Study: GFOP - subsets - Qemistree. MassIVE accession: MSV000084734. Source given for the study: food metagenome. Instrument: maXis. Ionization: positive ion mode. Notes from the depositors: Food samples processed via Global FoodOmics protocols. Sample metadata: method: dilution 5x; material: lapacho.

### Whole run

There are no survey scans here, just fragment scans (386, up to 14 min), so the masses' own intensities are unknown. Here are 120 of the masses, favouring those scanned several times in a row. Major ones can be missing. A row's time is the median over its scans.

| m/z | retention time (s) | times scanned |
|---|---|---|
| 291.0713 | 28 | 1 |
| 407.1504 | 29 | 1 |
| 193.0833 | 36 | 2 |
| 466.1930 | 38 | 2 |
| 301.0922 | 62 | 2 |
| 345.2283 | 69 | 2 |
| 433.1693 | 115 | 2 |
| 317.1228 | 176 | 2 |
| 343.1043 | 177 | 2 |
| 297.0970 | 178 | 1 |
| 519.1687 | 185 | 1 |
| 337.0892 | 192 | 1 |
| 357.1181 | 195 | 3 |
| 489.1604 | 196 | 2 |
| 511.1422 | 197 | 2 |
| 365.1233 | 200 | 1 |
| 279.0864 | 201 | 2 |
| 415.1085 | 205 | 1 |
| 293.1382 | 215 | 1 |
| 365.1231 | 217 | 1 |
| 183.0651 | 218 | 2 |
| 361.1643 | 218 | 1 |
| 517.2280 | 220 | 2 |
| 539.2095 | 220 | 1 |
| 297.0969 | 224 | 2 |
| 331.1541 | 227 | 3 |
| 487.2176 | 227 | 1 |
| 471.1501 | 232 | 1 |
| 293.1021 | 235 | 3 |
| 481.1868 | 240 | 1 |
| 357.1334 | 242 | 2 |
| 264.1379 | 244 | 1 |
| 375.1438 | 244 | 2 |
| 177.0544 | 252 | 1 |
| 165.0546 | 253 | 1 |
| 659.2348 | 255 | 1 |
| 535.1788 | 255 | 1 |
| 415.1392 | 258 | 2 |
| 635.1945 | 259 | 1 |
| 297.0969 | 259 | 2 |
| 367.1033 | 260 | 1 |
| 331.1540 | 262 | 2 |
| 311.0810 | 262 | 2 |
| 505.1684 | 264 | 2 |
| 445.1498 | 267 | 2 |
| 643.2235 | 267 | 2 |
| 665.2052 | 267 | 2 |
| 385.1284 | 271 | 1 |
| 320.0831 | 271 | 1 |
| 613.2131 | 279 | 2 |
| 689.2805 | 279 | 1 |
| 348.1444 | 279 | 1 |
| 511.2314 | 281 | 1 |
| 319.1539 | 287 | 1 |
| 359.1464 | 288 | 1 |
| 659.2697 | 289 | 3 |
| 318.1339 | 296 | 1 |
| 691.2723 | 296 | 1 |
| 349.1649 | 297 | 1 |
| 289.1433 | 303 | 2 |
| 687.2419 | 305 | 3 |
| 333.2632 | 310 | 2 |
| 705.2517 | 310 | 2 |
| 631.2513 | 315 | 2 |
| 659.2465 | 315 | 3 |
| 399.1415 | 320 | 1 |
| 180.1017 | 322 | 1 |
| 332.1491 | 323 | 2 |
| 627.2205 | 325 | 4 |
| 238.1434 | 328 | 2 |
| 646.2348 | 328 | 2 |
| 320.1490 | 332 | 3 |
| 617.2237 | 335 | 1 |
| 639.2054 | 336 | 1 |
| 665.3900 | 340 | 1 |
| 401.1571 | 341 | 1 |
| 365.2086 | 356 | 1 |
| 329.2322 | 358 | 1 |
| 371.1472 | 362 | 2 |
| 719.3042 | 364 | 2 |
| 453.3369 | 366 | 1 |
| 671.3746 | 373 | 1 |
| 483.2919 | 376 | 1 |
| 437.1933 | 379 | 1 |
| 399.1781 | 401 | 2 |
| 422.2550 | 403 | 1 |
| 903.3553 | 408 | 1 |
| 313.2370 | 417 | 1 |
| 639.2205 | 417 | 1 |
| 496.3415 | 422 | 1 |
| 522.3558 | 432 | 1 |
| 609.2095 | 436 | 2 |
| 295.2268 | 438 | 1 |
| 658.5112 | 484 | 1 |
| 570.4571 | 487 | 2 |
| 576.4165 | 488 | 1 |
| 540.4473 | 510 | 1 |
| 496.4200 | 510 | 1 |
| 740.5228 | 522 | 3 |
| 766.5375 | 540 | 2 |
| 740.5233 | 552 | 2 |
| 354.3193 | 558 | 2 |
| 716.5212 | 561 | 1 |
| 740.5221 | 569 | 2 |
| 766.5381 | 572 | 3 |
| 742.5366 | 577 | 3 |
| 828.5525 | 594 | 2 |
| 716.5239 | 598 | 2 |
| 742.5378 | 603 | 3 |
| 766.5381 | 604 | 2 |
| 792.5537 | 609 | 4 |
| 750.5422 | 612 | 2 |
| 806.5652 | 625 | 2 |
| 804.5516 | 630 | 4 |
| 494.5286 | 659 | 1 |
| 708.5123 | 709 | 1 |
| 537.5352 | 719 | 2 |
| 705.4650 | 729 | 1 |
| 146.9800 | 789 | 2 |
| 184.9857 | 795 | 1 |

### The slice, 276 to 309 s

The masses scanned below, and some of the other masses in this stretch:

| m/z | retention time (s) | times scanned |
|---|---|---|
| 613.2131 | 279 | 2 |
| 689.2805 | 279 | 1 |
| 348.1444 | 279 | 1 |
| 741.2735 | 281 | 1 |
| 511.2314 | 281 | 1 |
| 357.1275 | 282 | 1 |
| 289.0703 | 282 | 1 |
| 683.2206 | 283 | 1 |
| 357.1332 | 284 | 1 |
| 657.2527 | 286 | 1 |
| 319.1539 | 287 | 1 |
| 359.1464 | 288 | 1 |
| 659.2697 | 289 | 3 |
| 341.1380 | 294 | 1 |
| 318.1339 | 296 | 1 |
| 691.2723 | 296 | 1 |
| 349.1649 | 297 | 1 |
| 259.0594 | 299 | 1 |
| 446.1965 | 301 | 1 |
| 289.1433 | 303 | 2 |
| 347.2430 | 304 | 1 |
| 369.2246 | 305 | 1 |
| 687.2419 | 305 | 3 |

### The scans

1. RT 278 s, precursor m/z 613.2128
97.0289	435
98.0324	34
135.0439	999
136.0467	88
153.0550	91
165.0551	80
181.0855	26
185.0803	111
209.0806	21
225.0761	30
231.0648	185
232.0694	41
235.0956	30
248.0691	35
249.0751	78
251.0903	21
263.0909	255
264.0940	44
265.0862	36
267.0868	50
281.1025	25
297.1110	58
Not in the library, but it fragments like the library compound (COc1cc(C(=O)OCC2(O)COC(OCC3OC(Oc4c(OC)cc(CO)cc4OC)C(O)C(O)C3O)C2O)cc(OC)c1O) offset by -46.0055 = -CH2O2. Ion C28H37O15+, neutral C28H36O15. The formula is firmer than the structure.
Peaks: 97.0289 C5H5O2+; 135.0439 C8H7O2+; 153.0550 C8H9O3+; 165.0551 C9H9O3+; 181.0855 C10H13O3+; 185.0803 C9H13O4+; 209.0806 C11H13O4+; 225.0761 C11H13O5+; 231.0648 C13H11O4+; 235.0956 C13H15O4+; 249.0751 C13H13O5+; 251.0903 C13H15O5+; 263.0909 C14H15O5+; 267.0868 C13H15O6+; 281.1025 C14H17O6+

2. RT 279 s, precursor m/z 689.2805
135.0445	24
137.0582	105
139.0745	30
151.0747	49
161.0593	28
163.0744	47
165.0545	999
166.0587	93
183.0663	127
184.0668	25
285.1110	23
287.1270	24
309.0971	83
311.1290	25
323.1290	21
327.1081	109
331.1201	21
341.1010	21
Ion formula C35H45O14+; adduct and structure open. Confidence 0.97.
Peaks: 151.0747 C9H11O2+; 163.0744 C10H11O2+; 165.0545 C9H9O3+; 309.0971 C15H17O7+; 327.1081 C15H19O8+

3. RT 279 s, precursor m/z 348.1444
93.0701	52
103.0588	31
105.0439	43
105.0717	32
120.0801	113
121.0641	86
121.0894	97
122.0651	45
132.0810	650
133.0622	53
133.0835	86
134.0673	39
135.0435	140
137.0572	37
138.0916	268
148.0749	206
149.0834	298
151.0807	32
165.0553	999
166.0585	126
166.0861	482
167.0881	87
Best ion formula, uncertain: C18H22NO6+. Confidence 0.73.
Peaks: 93.0701 C7H9+; 120.0801 C8H10N+; 121.0641 C8H9O+; 132.0810 C9H10N+; 135.0435 C8H7O2+; 138.0916 C8H12NO+; 148.0749 C9H10NO+; 149.0834 C9H11NO+•; 165.0553 C9H9O3+; 166.0861 C9H12NO2+

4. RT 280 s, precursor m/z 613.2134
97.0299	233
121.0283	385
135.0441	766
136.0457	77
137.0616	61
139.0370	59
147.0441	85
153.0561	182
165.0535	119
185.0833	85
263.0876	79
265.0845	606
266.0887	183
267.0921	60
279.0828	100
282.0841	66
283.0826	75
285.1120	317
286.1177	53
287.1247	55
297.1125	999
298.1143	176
Tentatively COc1ccc(C(=O)OCC2(O)COC(OCC3OC(Oc4cc(OC)c(OC)c(OC)c4)C(O)C(O)C3O)C2O)cc1 or a related isomer (C28H36O15, [M+H]+). This scan alone may not settle the call. Confidence 0.51.
Chance of each structure for C28H36O15 [M+H]+: COc1ccc(C(=O)OCC2(O)COC(OCC3OC(Oc4cc(OC)c(OC)c(OC)c4)C(O)C(O)C3O)C2O)cc1: 0.39; something else: 0.61
Peaks: 121.0283 C7H5O2+; 135.0441 C8H7O2+; 147.0441 C9H7O2+; 285.1120 C17H17O4+; 297.1125 C18H17O4+

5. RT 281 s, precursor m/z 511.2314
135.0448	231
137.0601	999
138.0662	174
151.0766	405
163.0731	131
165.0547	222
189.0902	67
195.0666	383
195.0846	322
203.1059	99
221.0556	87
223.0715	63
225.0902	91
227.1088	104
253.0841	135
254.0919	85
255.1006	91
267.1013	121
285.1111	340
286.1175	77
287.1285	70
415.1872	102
By mass alone: 137.0601 C8H9O2+.

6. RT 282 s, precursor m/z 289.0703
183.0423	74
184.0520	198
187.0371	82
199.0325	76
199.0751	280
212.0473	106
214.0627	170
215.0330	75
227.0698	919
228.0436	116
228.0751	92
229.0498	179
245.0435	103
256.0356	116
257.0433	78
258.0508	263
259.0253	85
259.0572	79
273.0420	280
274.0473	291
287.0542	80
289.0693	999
Likely formula C15H12O6 ([M+H]+, ion C15H13O6+). Confidence 0.92.
Peaks: 184.0520 C12H8O2+•; 199.0751 C13H11O2+ (C2H2O4 lost); 212.0473 C13H8O3+•; 214.0627 C13H10O3+•; 215.0330 C12H7O4+ (C3H6O2 lost); 227.0698 C14H11O3+ (CH2O3 lost); 229.0498 C13H9O4+ (C2H4O2 lost); 245.0435 C13H9O5+ (C2H4O lost); 256.0356 C14H8O5+•; 257.0433 C14H9O5+ (CH4O lost); 274.0473 C14H10O6+•; 289.0693 C15H13O6+ (precursor)

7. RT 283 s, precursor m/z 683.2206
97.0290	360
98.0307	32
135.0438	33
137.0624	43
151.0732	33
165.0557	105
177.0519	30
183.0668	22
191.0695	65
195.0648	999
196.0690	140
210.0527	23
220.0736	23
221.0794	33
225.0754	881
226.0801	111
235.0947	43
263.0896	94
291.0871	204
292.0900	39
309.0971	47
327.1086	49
Tentatively COc1cc(C(=O)OCC2(O)COC(OCC3OC(Oc4cc(O)c5c(c4)CC(C)OC5=O)C(O)C(O)C3O)C2O)cc(OC)c1OC or a related isomer (C31H38O17, [M+H]+). Confidence 0.51. Class: Tannins.
Chance of each structure for C31H38O17 [M+H]+: COc1cc(C(=O)OCC2(O)COC(OCC3OC(Oc4cc(O)c5c(c4)CC(C)OC5=O)C(O)C(O)C3O)C2O)cc(OC)c1OC: 0.29; something else: 0.71
Peaks: 97.0290 C5H5O2+; 191.0695 C11H11O3+; 195.0648 C10H11O4+; 225.0754 C11H13O5+; 291.0871 C15H15O6+; 309.0971 C15H17O7+; 327.1086 C15H19O8+

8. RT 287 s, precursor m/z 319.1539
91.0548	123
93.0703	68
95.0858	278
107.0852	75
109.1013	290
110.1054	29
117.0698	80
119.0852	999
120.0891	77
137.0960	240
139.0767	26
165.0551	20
Ion formula C18H23O5+; adduct and structure open. Confidence 0.95.
Peaks: 91.0548 C7H7+; 93.0703 C7H9+; 95.0858 C7H11+; 107.0852 C8H11+; 109.1013 C8H13+; 117.0698 C9H9+; 119.0852 C9H11+; 137.0960 C9H13O+

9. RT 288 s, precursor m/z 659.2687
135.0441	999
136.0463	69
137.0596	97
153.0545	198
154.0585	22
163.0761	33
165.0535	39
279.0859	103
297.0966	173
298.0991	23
Tentatively COc1ccc(C(=O)OCC2OC(Oc3ccc(CC(CO)C(CO)Cc4ccc(O)c(OC)c4)cc3OC)C(O)C(O)C2O)cc1 or a related isomer (C34H42O13, [M+H]+). Confidence 0.52. Class: Lignan glycosides.
Chance of each structure for C34H42O13 [M+H]+: COc1ccc(C(=O)OCC2OC(Oc3ccc(CC(CO)C(CO)Cc4ccc(O)c(OC)c4)cc3OC)C(O)C(O)C2O)cc1: 0.39; COc1ccc(C(=O)OCC2OC(OCC(Cc3ccc(O)c(OC)c3)C(CO)Cc3ccc(O)c(OC)c3)C(O)C(O)C2O)cc1 (in silico): 0.03; something else: 0.58
Peaks: 135.0441 C8H7O2+; 137.0596 C8H9O2+; 153.0545 C8H9O3+; 279.0859 C14H15O6+; 297.0966 C14H17O7+

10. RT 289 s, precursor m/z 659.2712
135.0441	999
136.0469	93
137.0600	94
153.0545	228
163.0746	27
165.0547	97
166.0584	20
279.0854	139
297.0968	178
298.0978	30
Tentatively COc1ccc(C(=O)OCC2OC(Oc3ccc(CC(CO)C(CO)Cc4ccc(O)c(OC)c4)cc3OC)C(O)C(O)C2O)cc1 or a related isomer (C34H42O13, [M+H]+). Confidence 0.52. Class: Lignan glycosides.
Chance of each structure for C34H42O13 [M+H]+: COc1ccc(C(=O)OCC2OC(Oc3ccc(CC(CO)C(CO)Cc4ccc(O)c(OC)c4)cc3OC)C(O)C(O)C2O)cc1: 0.39; COc1ccc(C(=O)OCC2OC(OCC(Cc3ccc(O)c(OC)c3)C(CO)Cc3ccc(O)c(OC)c3)C(O)C(O)C2O)cc1 (in silico): 0.03; something else: 0.58
Peaks: 135.0441 C8H7O2+; 137.0600 C8H9O2+; 153.0545 C8H9O3+; 165.0547 C9H9O3+; 279.0854 C14H15O6+; 297.0968 C14H17O7+

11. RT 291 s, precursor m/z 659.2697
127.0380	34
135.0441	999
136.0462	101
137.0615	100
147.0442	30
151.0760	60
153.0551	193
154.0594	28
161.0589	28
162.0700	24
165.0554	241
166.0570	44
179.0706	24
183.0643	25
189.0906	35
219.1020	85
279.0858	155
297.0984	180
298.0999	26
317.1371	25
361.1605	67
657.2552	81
Tentatively COc1ccc(C(=O)OCC2OC(Oc3ccc(CC(CO)C(CO)Cc4ccc(O)c(OC)c4)cc3OC)C(O)C(O)C2O)cc1 or a related isomer (C34H42O13, [M+H]+). Confidence 0.52. Class: Lignan glycosides.
Chance of each structure for C34H42O13 [M+H]+: COc1ccc(C(=O)OCC2OC(Oc3ccc(CC(CO)C(CO)Cc4ccc(O)c(OC)c4)cc3OC)C(O)C(O)C2O)cc1: 0.39; COc1ccc(C(=O)OCC2OC(OCC(Cc3ccc(O)c(OC)c3)C(CO)Cc3ccc(O)c(OC)c3)C(O)C(O)C2O)cc1 (in silico): 0.03; something else: 0.58
Peaks: 135.0441 C8H7O2+; 151.0760 C9H11O2+; 153.0551 C8H9O3+; 165.0554 C9H9O3+; 219.1020 C13H15O3+; 279.0858 C14H15O6+

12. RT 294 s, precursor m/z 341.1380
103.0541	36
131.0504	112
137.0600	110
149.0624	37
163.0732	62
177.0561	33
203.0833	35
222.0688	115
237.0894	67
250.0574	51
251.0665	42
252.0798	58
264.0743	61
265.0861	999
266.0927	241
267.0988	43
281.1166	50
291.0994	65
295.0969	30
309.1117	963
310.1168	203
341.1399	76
Ion formula C20H21O5+; adduct and structure open. Confidence 0.98.
Peaks: 137.0600 C8H9O2+; 265.0861 C17H13O3+ (C3H8O2 lost); 266.0927 C17H14O3+•; 281.1166 C18H17O3+ (C2H4O2 lost); 309.1117 C19H17O4+ (CH4O lost); 341.1399 C20H21O5+ (precursor)

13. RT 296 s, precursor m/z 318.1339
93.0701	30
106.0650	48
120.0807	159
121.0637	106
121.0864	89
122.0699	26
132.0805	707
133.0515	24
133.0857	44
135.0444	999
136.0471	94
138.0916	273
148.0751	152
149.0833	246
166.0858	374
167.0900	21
Best ion formula, uncertain: C17H20NO5+. Confidence 0.73.
Peaks: 106.0650 C7H8N+; 120.0807 C8H10N+; 121.0864 C5H13O3+; 132.0805 C9H10N+; 135.0444 C8H7O2+; 138.0916 C8H12NO+; 148.0751 C9H10NO+; 149.0833 C9H11NO+•; 166.0858 C9H12NO2+

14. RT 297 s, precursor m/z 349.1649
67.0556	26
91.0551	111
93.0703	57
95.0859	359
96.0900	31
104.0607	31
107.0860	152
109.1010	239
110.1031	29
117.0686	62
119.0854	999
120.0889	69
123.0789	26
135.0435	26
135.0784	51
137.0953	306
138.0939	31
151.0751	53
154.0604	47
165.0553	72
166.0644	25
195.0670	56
By mass alone: 119.0854 C9H11+, 109.1010 C8H13+, 107.0860 C8H11+, 95.0859 C7H11+, 93.0703 C7H9+.

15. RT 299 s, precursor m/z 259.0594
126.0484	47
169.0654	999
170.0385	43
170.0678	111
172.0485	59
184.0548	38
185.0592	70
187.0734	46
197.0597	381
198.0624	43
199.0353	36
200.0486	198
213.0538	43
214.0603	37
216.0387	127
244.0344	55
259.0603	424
Ion formula C14H11O5+; adduct and structure open. Confidence 0.92.
Peaks: 169.0654 C12H9O+ (C2H2O4 lost); 185.0592 C12H9O2+ (C2H2O3 lost); 197.0597 C13H9O2+ (CH2O3 lost); 213.0538 C13H9O3+ (CH2O2 lost); 259.0603 C14H11O5+ (precursor)

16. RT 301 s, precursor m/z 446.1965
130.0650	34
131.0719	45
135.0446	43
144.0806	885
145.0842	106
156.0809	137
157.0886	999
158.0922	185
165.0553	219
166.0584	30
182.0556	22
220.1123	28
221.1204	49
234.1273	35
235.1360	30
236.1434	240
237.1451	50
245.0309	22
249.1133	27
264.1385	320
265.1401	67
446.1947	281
By mass alone: 156.0809 C11H10N+, 144.0806 C10H10N+.

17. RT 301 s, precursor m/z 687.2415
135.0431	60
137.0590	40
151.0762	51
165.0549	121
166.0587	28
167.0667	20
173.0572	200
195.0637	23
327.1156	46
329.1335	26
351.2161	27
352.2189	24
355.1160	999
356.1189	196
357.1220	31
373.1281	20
Ion formula C36H40NaO12+; adduct and structure open. Confidence 0.94.
Peaks: 135.0431 C8H7O2+; 151.0762 C9H11O2+; 165.0549 C9H9O3+; 173.0572 C9H10NaO2+

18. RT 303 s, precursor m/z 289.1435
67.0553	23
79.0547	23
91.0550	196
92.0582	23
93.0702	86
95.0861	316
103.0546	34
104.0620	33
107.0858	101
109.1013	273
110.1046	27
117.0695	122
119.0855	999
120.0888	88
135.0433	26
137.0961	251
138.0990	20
Ion formula C17H21O4+; adduct and structure open. Confidence 1.00.
Peaks: 91.0550 C7H7+; 93.0702 C7H9+; 95.0861 C7H11+; 107.0858 C8H11+; 109.1013 C8H13+; 117.0695 C9H9+; 119.0855 C9H11+; 137.0961 C9H13O+

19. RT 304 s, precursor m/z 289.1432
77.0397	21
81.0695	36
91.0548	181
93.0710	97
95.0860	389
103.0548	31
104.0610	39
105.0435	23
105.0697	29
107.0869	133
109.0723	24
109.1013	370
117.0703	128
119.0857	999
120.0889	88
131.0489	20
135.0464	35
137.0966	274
Ion formula C17H21O4+; adduct and structure open. Confidence 1.00.
Peaks: 91.0548 C7H7+; 95.0860 C7H11+; 109.1013 C8H13+; 117.0703 C9H9+; 119.0857 C9H11+; 137.0966 C9H13O+

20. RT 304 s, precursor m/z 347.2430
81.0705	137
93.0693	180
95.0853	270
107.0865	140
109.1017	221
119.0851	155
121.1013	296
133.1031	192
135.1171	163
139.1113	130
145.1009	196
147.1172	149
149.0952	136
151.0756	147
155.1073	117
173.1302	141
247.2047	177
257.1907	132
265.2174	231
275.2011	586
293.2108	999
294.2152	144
Likely formula C18H34O6 ([M+H]+, ion C18H35O6+). Confidence 0.98. Class: Fatty Acyls.
Peaks: 81.0705 C6H9+; 93.0693 C7H9+; 95.0853 C7H11+; 109.1017 C8H13+; 119.0851 C9H11+; 121.1013 C9H13+; 135.1171 C10H15+; 139.1113 C9H15O+; 145.1009 C11H13+; 147.1172 C11H15+; 149.0952 C10H13O+; 151.0756 C9H11O2+; 155.1073 C9H15O2+; 247.2047 C17H27O+; 257.1907 C18H25O+; 275.2011 C18H27O2+; 293.2108 C18H29O3+ (3 H2O lost)

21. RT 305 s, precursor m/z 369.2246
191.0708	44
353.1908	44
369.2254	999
Appears at about the same time as scan 20, and the two masses fit one molecule, C18H34O6, as [M+H]+ there and [M+Na]+ here. That would make the ion C18H34NaO6+.

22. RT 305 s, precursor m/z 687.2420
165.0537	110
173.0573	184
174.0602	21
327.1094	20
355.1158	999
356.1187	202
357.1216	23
Ion formula C36H40NaO12+; adduct and structure open. Confidence 0.94. Class: Benzene and substituted derivatives.
Peaks: 165.0537 C9H9O3+; 173.0573 C9H10NaO2+; 355.1158 C18H20NaO6+

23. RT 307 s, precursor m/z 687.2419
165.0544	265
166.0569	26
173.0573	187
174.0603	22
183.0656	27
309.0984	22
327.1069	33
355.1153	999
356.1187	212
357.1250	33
Ion formula C36H40NaO12+; adduct and structure open. Confidence 0.94. Class: Benzene and substituted derivatives.
Peaks: 165.0544 C9H9O3+; 173.0573 C9H10NaO2+; 355.1153 C18H20NaO6+

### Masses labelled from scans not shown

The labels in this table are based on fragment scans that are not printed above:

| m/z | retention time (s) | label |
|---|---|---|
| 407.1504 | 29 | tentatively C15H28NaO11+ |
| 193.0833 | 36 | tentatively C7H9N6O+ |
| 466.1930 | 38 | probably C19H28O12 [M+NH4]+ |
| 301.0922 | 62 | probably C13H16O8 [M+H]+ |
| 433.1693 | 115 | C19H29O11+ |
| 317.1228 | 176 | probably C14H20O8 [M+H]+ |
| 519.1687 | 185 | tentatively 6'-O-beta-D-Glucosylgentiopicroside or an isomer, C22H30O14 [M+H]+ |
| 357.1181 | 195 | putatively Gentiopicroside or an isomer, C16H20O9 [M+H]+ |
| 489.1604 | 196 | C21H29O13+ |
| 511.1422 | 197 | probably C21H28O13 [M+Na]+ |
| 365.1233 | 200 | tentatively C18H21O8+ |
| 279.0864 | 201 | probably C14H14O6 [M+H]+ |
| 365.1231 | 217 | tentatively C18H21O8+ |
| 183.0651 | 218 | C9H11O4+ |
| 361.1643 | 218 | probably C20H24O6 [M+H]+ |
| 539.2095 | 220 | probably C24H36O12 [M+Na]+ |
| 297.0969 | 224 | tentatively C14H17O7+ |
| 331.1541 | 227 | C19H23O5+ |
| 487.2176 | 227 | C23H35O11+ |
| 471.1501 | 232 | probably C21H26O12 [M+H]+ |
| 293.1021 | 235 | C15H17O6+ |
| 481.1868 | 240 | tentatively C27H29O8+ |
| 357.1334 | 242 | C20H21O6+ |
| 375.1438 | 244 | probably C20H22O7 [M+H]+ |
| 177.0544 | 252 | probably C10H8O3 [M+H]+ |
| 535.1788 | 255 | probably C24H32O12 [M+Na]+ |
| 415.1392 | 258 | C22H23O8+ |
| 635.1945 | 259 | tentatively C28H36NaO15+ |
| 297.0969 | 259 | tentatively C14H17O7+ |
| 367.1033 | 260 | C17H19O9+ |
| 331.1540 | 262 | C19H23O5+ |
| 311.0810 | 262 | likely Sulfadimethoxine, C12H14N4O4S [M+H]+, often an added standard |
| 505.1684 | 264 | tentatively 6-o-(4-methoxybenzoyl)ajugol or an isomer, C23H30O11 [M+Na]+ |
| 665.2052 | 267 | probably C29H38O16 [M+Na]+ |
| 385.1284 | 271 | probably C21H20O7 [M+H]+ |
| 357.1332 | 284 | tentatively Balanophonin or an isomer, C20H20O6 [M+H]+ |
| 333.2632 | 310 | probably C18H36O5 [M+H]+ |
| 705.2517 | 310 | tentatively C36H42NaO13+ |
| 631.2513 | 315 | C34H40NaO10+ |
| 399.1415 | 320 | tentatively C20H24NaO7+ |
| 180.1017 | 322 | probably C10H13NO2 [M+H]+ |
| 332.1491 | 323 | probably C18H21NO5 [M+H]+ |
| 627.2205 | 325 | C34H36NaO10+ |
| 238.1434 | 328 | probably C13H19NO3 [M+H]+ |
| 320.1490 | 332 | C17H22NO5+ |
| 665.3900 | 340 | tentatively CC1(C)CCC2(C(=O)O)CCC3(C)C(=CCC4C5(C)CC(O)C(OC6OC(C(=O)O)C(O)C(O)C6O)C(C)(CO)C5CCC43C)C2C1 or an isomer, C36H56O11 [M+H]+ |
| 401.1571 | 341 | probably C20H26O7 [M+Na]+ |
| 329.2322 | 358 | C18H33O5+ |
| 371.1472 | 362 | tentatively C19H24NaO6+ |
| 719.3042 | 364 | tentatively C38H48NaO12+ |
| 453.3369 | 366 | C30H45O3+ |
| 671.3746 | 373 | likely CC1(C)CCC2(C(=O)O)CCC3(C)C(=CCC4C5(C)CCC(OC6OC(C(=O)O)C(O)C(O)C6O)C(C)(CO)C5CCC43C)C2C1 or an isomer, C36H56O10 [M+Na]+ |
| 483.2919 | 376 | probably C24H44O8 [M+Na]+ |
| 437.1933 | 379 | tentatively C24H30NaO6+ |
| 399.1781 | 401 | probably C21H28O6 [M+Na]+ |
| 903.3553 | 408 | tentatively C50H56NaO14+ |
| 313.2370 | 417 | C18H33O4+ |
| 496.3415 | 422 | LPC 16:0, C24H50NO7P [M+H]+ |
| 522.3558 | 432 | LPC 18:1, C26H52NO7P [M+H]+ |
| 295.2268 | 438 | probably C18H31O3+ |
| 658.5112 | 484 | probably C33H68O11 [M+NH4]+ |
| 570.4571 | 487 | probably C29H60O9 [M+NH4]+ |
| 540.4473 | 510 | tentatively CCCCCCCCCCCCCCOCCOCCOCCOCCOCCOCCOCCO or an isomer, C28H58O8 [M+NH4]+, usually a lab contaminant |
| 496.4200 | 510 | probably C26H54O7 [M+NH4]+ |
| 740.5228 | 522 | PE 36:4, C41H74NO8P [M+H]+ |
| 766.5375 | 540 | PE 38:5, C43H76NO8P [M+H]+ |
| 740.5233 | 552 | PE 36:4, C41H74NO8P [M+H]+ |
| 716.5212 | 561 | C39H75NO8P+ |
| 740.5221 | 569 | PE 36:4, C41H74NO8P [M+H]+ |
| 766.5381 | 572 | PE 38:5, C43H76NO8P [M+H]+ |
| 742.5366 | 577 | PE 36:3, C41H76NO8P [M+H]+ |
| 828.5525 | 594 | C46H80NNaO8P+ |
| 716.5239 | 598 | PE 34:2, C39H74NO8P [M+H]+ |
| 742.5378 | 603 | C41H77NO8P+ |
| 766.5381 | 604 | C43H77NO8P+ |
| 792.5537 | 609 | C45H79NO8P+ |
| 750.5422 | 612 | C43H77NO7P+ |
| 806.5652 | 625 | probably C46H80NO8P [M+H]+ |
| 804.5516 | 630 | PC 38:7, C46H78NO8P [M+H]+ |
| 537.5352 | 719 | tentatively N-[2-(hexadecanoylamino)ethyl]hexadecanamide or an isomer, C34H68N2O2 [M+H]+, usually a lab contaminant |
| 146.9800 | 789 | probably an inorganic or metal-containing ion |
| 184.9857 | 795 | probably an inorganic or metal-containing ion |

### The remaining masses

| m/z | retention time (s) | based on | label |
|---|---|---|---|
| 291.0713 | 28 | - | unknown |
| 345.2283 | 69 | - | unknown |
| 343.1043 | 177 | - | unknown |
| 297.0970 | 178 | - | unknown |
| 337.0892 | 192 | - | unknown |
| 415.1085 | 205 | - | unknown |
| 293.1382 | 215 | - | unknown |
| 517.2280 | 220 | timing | probably [M+H]+ of the molecule that gives 539.2095 (C24H36O12) |
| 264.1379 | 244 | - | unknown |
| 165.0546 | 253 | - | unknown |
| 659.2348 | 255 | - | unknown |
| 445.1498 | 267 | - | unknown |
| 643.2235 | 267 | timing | probably [M+H]+ of the molecule that gives 665.2052 (C29H38O16) |
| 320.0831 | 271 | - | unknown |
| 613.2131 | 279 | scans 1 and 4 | tentatively COc1ccc(C(=O)OCC2(O)COC(OCC3OC(Oc4cc(OC)c(OC)c(OC)c4)C(O)C(O)C3O)C2O)cc1 or an isomer, C28H36O15 [M+H]+ |
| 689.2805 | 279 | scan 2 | C35H45O14+ |
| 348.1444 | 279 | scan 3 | tentatively C18H22NO6+ |
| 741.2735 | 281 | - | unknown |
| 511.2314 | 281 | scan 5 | unknown |
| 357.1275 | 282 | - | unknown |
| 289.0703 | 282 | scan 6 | probably C15H12O6 [M+H]+ |
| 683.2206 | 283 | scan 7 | tentatively COc1cc(C(=O)OCC2(O)COC(OCC3OC(Oc4cc(O)c5c(c4)CC(C)OC5=O)C(O)C(O)C3O)C2O)cc(OC)c1OC or an isomer, C31H38O17 [M+H]+ |
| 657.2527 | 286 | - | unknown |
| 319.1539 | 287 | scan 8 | C18H23O5+ |
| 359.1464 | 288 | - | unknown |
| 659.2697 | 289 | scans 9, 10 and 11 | tentatively COc1ccc(C(=O)OCC2OC(Oc3ccc(CC(CO)C(CO)Cc4ccc(O)c(OC)c4)cc3OC)C(O)C(O)C2O)cc1 or an isomer, C34H42O13 [M+H]+ |
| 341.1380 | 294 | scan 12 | C20H21O5+ |
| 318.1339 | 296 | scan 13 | tentatively C17H20NO5+ |
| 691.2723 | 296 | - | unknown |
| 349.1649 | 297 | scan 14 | unknown |
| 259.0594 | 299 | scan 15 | C14H11O5+ |
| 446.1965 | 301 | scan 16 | unknown |
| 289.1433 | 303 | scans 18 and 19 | C17H21O4+ |
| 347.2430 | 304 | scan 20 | probably C18H34O6 [M+H]+ |
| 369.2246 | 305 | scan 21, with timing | probably [M+Na]+ of the molecule that gives 347.2430 (C18H34O6) |
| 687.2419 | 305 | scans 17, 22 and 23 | C36H40NaO12+ |
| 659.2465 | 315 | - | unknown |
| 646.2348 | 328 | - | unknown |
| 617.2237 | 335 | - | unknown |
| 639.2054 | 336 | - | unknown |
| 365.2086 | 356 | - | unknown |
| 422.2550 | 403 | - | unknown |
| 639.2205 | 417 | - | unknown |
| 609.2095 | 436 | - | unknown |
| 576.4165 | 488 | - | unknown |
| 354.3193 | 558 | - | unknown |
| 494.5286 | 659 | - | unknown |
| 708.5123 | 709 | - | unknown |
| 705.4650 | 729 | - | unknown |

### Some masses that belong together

- At 220 s, 2 masses probably come from one molecule, C24H36O12: 539.2095 [M+Na]+ and 517.2280 [M+H]+.
- At 267 s, 2 masses probably come from one molecule, C29H38O16: 665.2052 [M+Na]+ and 643.2235 [M+H]+.
- At 304 s, 2 masses probably come from one molecule, C18H34O6: 347.2430 [M+H]+ and 369.2246 [M+Na]+.